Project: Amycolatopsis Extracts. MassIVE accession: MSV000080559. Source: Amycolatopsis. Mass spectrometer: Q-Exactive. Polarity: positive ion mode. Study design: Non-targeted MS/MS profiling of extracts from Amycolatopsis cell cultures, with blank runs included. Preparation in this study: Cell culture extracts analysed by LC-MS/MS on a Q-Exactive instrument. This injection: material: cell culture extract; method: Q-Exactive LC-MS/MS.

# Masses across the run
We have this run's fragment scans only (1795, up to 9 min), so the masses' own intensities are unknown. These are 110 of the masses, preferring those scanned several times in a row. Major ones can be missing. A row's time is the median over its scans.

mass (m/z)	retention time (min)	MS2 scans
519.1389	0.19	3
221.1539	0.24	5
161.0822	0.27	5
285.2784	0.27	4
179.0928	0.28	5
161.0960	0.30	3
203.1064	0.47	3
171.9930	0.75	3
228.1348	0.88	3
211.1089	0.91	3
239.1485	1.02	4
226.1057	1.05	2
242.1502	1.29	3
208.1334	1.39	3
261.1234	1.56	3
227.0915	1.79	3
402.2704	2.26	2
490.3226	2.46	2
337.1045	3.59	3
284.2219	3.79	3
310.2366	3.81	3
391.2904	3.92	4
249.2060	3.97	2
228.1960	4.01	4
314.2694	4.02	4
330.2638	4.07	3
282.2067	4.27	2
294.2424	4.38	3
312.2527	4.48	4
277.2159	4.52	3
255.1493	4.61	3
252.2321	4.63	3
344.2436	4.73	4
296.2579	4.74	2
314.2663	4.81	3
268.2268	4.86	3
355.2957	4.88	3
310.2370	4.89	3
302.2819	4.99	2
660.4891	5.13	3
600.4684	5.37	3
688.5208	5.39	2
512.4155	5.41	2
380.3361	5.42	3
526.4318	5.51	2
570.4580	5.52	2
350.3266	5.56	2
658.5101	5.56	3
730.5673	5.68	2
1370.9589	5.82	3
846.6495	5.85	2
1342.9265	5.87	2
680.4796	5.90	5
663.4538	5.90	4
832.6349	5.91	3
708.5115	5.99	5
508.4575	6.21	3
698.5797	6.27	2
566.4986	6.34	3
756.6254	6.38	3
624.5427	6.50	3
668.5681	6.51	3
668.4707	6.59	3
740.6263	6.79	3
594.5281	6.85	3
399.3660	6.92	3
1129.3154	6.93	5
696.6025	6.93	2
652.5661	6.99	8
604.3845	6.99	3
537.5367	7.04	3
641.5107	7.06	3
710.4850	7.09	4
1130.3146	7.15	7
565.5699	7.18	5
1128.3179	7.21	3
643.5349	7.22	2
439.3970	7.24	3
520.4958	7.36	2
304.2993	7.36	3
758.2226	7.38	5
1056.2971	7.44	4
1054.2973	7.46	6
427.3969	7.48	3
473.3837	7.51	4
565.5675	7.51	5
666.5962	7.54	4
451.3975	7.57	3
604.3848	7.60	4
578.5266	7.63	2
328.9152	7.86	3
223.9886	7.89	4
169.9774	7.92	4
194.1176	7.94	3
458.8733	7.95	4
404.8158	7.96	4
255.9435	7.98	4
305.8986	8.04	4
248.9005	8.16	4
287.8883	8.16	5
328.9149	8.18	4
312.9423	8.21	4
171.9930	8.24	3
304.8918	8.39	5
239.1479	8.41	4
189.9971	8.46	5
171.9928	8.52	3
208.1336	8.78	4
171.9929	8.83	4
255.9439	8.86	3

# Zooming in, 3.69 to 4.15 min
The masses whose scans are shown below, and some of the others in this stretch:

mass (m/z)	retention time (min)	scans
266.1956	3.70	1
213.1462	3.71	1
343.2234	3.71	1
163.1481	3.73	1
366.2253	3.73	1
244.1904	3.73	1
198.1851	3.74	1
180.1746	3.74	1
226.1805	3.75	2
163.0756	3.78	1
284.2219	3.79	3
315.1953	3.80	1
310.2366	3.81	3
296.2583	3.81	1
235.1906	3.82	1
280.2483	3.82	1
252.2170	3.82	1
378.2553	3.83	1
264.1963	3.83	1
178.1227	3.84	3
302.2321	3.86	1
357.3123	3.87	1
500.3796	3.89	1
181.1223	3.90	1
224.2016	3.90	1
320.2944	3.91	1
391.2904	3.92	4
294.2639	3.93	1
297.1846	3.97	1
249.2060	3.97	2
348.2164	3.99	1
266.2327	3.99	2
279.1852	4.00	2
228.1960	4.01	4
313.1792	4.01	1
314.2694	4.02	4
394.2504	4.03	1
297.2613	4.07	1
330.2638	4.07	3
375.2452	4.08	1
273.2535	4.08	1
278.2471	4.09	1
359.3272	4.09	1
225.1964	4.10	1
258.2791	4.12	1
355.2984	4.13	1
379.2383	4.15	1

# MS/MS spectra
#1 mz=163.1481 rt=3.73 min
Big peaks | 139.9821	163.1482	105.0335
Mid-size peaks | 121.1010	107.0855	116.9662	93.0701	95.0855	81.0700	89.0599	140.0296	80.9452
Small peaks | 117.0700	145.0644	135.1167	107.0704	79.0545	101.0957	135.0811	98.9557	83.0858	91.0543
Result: The ion is C12H19+. May be an in-source fragment.

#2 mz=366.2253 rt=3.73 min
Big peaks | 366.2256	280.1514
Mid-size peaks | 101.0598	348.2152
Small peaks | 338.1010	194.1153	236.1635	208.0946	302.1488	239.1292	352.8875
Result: Mass differences fit H2O to 348.2152. By mass alone: 101.0598 C5H9O2+. Tentative formulas, best first: C18H33NNaO5+, score 0.20.

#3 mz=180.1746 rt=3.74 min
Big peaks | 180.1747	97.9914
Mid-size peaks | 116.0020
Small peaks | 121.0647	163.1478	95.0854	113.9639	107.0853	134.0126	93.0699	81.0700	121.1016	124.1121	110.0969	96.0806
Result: The ion is C12H22N+. A better scan would help confirm this.

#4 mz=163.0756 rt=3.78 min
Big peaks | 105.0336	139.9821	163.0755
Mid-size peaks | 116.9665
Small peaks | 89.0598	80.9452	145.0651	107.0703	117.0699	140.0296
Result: The ion is C10H11O2+.
Chance of each structure for C10H10O2 [M+H]+:
Allyl benzoate, C=CCOC(=O)c1ccccc1: 48%
Benzoylacetone, CC(=O)CC(=O)c1ccccc1: 17%
something else: 35%
Annotated peaks:
105.0336 C7H5O+ (loss of C3H6O)
145.0651 C10H9O+ (loss of H2O)
163.0755 C10H11O2+ precursor

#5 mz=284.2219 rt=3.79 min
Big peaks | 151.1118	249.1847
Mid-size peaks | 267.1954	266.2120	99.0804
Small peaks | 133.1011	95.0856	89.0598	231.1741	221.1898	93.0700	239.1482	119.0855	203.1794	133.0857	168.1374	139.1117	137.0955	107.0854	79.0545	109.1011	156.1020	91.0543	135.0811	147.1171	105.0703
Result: The ion is C16H30NO3+.
Annotated peaks:
93.0700 C7H9+
95.0856 C7H11+
99.0804 C6H11O+
119.0855 C9H11+
133.1011 C10H13+
139.1117 C9H15O+
151.1118 C10H15O+
203.1794 C15H23+
221.1898 C15H25O+ (loss of CH5NO2)
231.1741 C16H23O+ (loss of 2 H2O + NH3)
249.1847 C16H25O2+ (loss of H2O + NH3)
266.2120 C16H28NO2+ (loss of H2O)
267.1954 C16H27O3+ (loss of NH3)

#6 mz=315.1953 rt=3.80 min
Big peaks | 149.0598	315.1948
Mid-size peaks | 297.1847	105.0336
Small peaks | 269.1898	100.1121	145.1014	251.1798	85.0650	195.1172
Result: The ion is C20H27O3+.
Annotated peaks:
105.0336 C7H5O+
145.1014 C11H13+
149.0598 C9H9O2+
251.1798 C19H23+ (loss of CH2O2 + H2O)
269.1898 C19H25O+ (loss of CH2O2)
297.1847 C20H25O2+ (loss of H2O)
315.1948 C20H27O3+ precursor

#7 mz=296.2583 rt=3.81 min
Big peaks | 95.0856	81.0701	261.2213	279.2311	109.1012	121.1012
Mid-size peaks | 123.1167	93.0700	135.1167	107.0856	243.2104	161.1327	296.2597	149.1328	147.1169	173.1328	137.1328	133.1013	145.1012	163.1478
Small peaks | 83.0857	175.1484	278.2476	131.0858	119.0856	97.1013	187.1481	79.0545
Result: The ion is C18H34NO2+.
Annotated peaks:
79.0545 C6H7+
81.0701 C6H9+
83.0857 C6H11+
93.0700 C7H9+
95.0856 C7H11+
97.1013 C7H13+
107.0856 C8H11+
109.1012 C8H13+
119.0856 C9H11+
121.1012 C9H13+
123.1167 C9H15+
131.0858 C10H11+
133.1013 C10H13+
135.1167 C10H15+
137.1328 C10H17+
145.1012 C11H13+
147.1169 C11H15+
149.1328 C11H17+
161.1327 C12H17+
163.1478 C12H19+
243.2104 C18H27+ (loss of 2 H2O + NH3)
261.2213 C18H29O+ (loss of H2O + NH3)
278.2476 C18H32NO+ (loss of H2O)
279.2311 C18H31O2+ (loss of NH3)
296.2597 C18H34NO2+ precursor

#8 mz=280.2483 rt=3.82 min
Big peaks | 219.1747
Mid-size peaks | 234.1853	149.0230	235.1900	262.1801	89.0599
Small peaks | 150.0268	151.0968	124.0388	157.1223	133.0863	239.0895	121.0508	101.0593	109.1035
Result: Tentative composition C14H34NO4+. A better scan would help confirm this. Much of the strong signal is not assigned to this ion.

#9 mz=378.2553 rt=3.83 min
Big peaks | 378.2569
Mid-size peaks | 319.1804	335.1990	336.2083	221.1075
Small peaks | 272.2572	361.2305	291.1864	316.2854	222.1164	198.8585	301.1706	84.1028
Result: Mass differences fit C3H6 to 336.2083. Tentative formulas, best first: C24H32N3O+, score 0.74. Top candidate: [M+H]+ of C24H31N3O. Assuming C24H32N3O+: assigned ions: 336.2083 C21H26N3O+, 319.1804 C21H23N2O+, 301.1706 C21H21N2+, 291.1864 C20H23N2+, 221.1075 C15H13N2+.

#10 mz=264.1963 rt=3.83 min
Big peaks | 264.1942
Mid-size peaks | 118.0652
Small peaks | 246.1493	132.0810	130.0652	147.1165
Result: Tentative formulas, best first: C16H26NO2+, score 0.74. Assuming C16H26NO2+: peaks explained: 132.0810 C9H10N+, 130.0652 C9H8N+, 118.0652 C8H8N+.

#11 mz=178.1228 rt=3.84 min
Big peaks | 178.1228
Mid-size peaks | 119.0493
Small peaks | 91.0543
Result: The ion is C11H16NO+.
Chance of each structure for C11H16NO [M]+:
trimethyl(phenacyl)azanium, C[N+](C)(C)CC(=O)c1ccccc1: 28%
(2-formylphenyl)methyl-trimethylazanium, C[N+](C)(C)Cc1ccccc1C=O: 18%
[(E)-2-(4-hydroxyphenyl)ethenyl]-trimethylazanium, C[N+](C)(C)C=Cc1ccc(O)cc1: 13%
trimethyl-(4-methylbenzoyl)azanium, Cc1ccc(C(=O)[N+](C)(C)C)cc1: 5%
something else: 36%
Annotated peaks:
91.0543 C7H7+ (loss of C4H9NO)
119.0493 C8H7O+ (loss of C3H9N)
178.1228 C11H16NO+ precursor

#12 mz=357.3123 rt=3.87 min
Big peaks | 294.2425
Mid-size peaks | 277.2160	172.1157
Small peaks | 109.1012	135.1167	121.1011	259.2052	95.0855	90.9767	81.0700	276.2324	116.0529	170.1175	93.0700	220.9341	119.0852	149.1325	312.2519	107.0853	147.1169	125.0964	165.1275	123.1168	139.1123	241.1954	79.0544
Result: By mass alone: 170.1175 C9H16NO2+, 135.1167 C10H15+, 121.1011 C9H13+, 109.1012 C8H13+, 95.0855 C7H11+, 93.0700 C7H9+, 81.0700 C6H9+.

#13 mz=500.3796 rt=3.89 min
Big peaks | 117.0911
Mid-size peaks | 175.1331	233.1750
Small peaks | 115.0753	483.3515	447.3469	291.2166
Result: [M+NH4]+ of C24H50O9, probably PPG (8), CC(O)COC(C)COC(C)COC(C)COC(C)COC(C)COC(C)COC(C)CO. Class: Organooxygen compounds.
Chance of each structure for C24H50O9 [M+NH4]+:
PPG (8), CC(O)COC(C)COC(C)COC(C)COC(C)COC(C)COC(C)COC(C)CO: 77%
OCCCOCCCOCCCOCCCOCCCOCCCOCCCOCCCO: 5%
CC(O)COC(C)COC(C)COC(C)COCC(C)OCC(C)OCC(C)OCC(C)O: 4%
something else: 14%
Annotated peaks:
115.0753 C6H11O2+
117.0911 C6H13O2+
175.1331 C9H19O3+
233.1750 C12H25O4+
483.3515 C24H51O9+ (loss of NH3)

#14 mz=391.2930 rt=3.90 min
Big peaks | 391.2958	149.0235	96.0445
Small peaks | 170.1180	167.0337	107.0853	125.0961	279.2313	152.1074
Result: By mass alone: 170.1180 C9H16NO2+, 125.0961 C8H13O+, 107.0853 C8H11+, 96.0445 C5H6NO+.

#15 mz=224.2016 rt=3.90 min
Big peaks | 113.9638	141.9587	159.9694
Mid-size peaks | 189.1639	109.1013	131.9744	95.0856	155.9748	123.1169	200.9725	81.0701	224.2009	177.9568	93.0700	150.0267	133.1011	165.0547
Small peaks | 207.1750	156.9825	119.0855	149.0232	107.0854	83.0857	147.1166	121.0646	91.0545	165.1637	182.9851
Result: Tentative composition C14H26NO+. Much of the strong signal is not assigned to this ion.

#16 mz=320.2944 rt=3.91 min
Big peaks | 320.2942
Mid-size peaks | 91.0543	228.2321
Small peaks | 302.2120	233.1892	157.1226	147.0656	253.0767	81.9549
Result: Ion C21H38NO+, likely [M]+ of C21H38NO; structure open. Class: Benzene and substituted derivatives.
Chance of each structure for C21H38NO [M]+:
benzyl-(12-hydroxydodecyl)-dimethylazanium, C[N+](C)(CCCCCCCCCCCCO)Cc1ccccc1: 48%
benzyl-(2-hydroxydodecyl)-dimethylazanium, CCCCCCCCCCC(O)C[N+](C)(C)Cc1ccccc1: 12%
benzyl-(11-hydroxydodecyl)-dimethylazanium, CC(O)CCCCCCCCCC[N+](C)(C)Cc1ccccc1: 10%
something else: 30%
Annotated peaks:
91.0543 C7H7+
228.2321 C14H30NO+ (loss of C7H8)
233.1892 C16H25O+ (loss of C5H13N)
320.2942 C21H38NO+ precursor

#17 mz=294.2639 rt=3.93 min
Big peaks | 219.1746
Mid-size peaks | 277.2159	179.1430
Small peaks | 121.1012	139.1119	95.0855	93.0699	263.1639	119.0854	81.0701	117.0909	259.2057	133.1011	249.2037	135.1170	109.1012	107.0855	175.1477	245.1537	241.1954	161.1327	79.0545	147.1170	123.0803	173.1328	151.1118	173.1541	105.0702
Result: The ion is C15H36NO4+. A better scan would help confirm this. Much of the strong signal is not assigned to this ion.

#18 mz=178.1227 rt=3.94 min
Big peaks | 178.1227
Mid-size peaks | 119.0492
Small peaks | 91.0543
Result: The ion is C11H16NO+.
Annotated peaks:
91.0543 C7H7+ (loss of C4H9NO)
119.0492 C8H7O+ (loss of C3H9N)
178.1227 C11H16NO+ precursor

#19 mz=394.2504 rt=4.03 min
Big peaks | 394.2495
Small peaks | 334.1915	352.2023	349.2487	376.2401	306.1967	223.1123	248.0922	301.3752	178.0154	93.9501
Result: Mass differences fit H2O to 376.2401. Tentative formulas, best first: C24H32N3O2+, score 0.12.

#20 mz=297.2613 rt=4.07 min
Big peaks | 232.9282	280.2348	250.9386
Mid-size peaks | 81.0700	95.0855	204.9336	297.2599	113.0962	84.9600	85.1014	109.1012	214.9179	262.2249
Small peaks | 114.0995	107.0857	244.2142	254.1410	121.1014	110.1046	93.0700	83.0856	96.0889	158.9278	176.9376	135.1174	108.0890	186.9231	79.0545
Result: Tentative composition C18H34NO2+. What was isolated is the M+1 isotope of that ion.

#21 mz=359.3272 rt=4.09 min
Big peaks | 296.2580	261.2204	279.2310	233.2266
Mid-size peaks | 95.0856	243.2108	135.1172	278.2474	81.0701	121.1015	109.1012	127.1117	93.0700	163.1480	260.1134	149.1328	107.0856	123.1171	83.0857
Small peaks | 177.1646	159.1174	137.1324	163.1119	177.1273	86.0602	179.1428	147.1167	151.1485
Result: Tentative composition C20H43N2O3+.
Annotated peaks:
81.0701 C6H9+
83.0857 C6H11+
86.0602 C4H8NO+
93.0700 C7H9+
95.0856 C7H11+
107.0856 C8H11+
109.1012 C8H13+
121.1015 C9H13+
123.1171 C9H15+
127.1117 C8H15O+
135.1172 C10H15+
137.1324 C10H17+
147.1167 C11H15+
149.1328 C11H17+
151.1485 C11H19+
159.1174 C12H15+
163.1119 C11H15O+
163.1480 C12H19+
177.1273 C12H17O+
177.1646 C13H21+
179.1428 C12H19O+
233.2266 C17H29+
278.2474 C18H32NO+
296.2580 C18H34NO2+

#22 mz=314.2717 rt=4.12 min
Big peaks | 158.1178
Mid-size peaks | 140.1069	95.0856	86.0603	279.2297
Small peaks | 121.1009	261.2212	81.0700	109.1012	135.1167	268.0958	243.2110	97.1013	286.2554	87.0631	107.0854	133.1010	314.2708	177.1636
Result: By mass alone: 109.1012 C8H13+, 95.0856 C7H11+, 86.0603 C4H8NO+, 81.0700 C6H9+.

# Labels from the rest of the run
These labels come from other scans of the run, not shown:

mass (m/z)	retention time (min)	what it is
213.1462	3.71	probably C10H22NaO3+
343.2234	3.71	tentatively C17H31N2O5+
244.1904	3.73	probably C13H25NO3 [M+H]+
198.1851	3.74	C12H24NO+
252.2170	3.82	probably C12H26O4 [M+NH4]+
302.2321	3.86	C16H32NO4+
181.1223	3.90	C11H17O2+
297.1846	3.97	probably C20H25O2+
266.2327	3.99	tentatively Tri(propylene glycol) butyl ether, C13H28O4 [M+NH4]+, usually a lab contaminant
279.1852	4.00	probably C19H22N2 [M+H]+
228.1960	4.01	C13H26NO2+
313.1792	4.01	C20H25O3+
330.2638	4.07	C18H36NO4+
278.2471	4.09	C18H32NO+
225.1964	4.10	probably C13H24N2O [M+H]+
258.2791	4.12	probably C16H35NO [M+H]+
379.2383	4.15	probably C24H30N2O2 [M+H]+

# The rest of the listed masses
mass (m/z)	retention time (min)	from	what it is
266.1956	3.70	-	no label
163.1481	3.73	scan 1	probably C12H19+
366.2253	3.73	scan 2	no label
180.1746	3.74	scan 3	probably C12H22N+
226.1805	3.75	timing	probably [M+H-H2O]+ of the molecule that gives 244.1904 (C13H25NO3)
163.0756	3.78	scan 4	C10H11O2+
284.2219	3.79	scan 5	C16H30NO3+
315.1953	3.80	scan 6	C20H27O3+
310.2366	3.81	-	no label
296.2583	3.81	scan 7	C18H34NO2+
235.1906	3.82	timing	probably [M+H]+ of the molecule that gives 252.2170 (C12H26O4)
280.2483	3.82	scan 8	tentatively C14H34NO4+ (the spectrum may be mixed)
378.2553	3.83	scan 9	no label
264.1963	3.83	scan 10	no label
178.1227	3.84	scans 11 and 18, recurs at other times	C11H16NO+ (perhaps background, or a peak's tail)
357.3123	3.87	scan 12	no label
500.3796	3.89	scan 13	likely PPG (8), C24H50O9 [M+NH4]+, usually a lab contaminant
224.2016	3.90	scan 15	tentatively C14H26NO+ (the spectrum may be mixed)
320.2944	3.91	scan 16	probably C21H38NO [M]+
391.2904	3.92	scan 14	no label
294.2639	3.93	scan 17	probably C15H36NO4+ (the spectrum may be mixed)
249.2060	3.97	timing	probably [M+H]+ of the molecule that gives 266.2327 (tentatively Tri(propylene glycol) butyl ether), usually a lab contaminant
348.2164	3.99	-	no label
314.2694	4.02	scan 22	no label
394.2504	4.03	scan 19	no label
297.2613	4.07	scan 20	perhaps an isotope peak of C18H34NO2+
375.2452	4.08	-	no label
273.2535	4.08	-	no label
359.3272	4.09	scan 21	tentatively C20H43N2O3+
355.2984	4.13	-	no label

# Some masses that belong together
- At 3.73 min, 2 masses probably come from one molecule, C13H25NO3: 244.1904 [M+H]+ and 226.1805 [M+H-H2O]+.
- At 3.82 min, 2 masses probably come from one molecule, C12H26O4: 252.2170 [M+NH4]+ and 235.1906 [M+H]+.
- At 3.99 min, 2 masses probably come from one molecule, tentatively Tri(propylene glycol) butyl ether (C13H28O4), usually a lab contaminant: 266.2327 [M+NH4]+ and 249.2060 [M+H]+.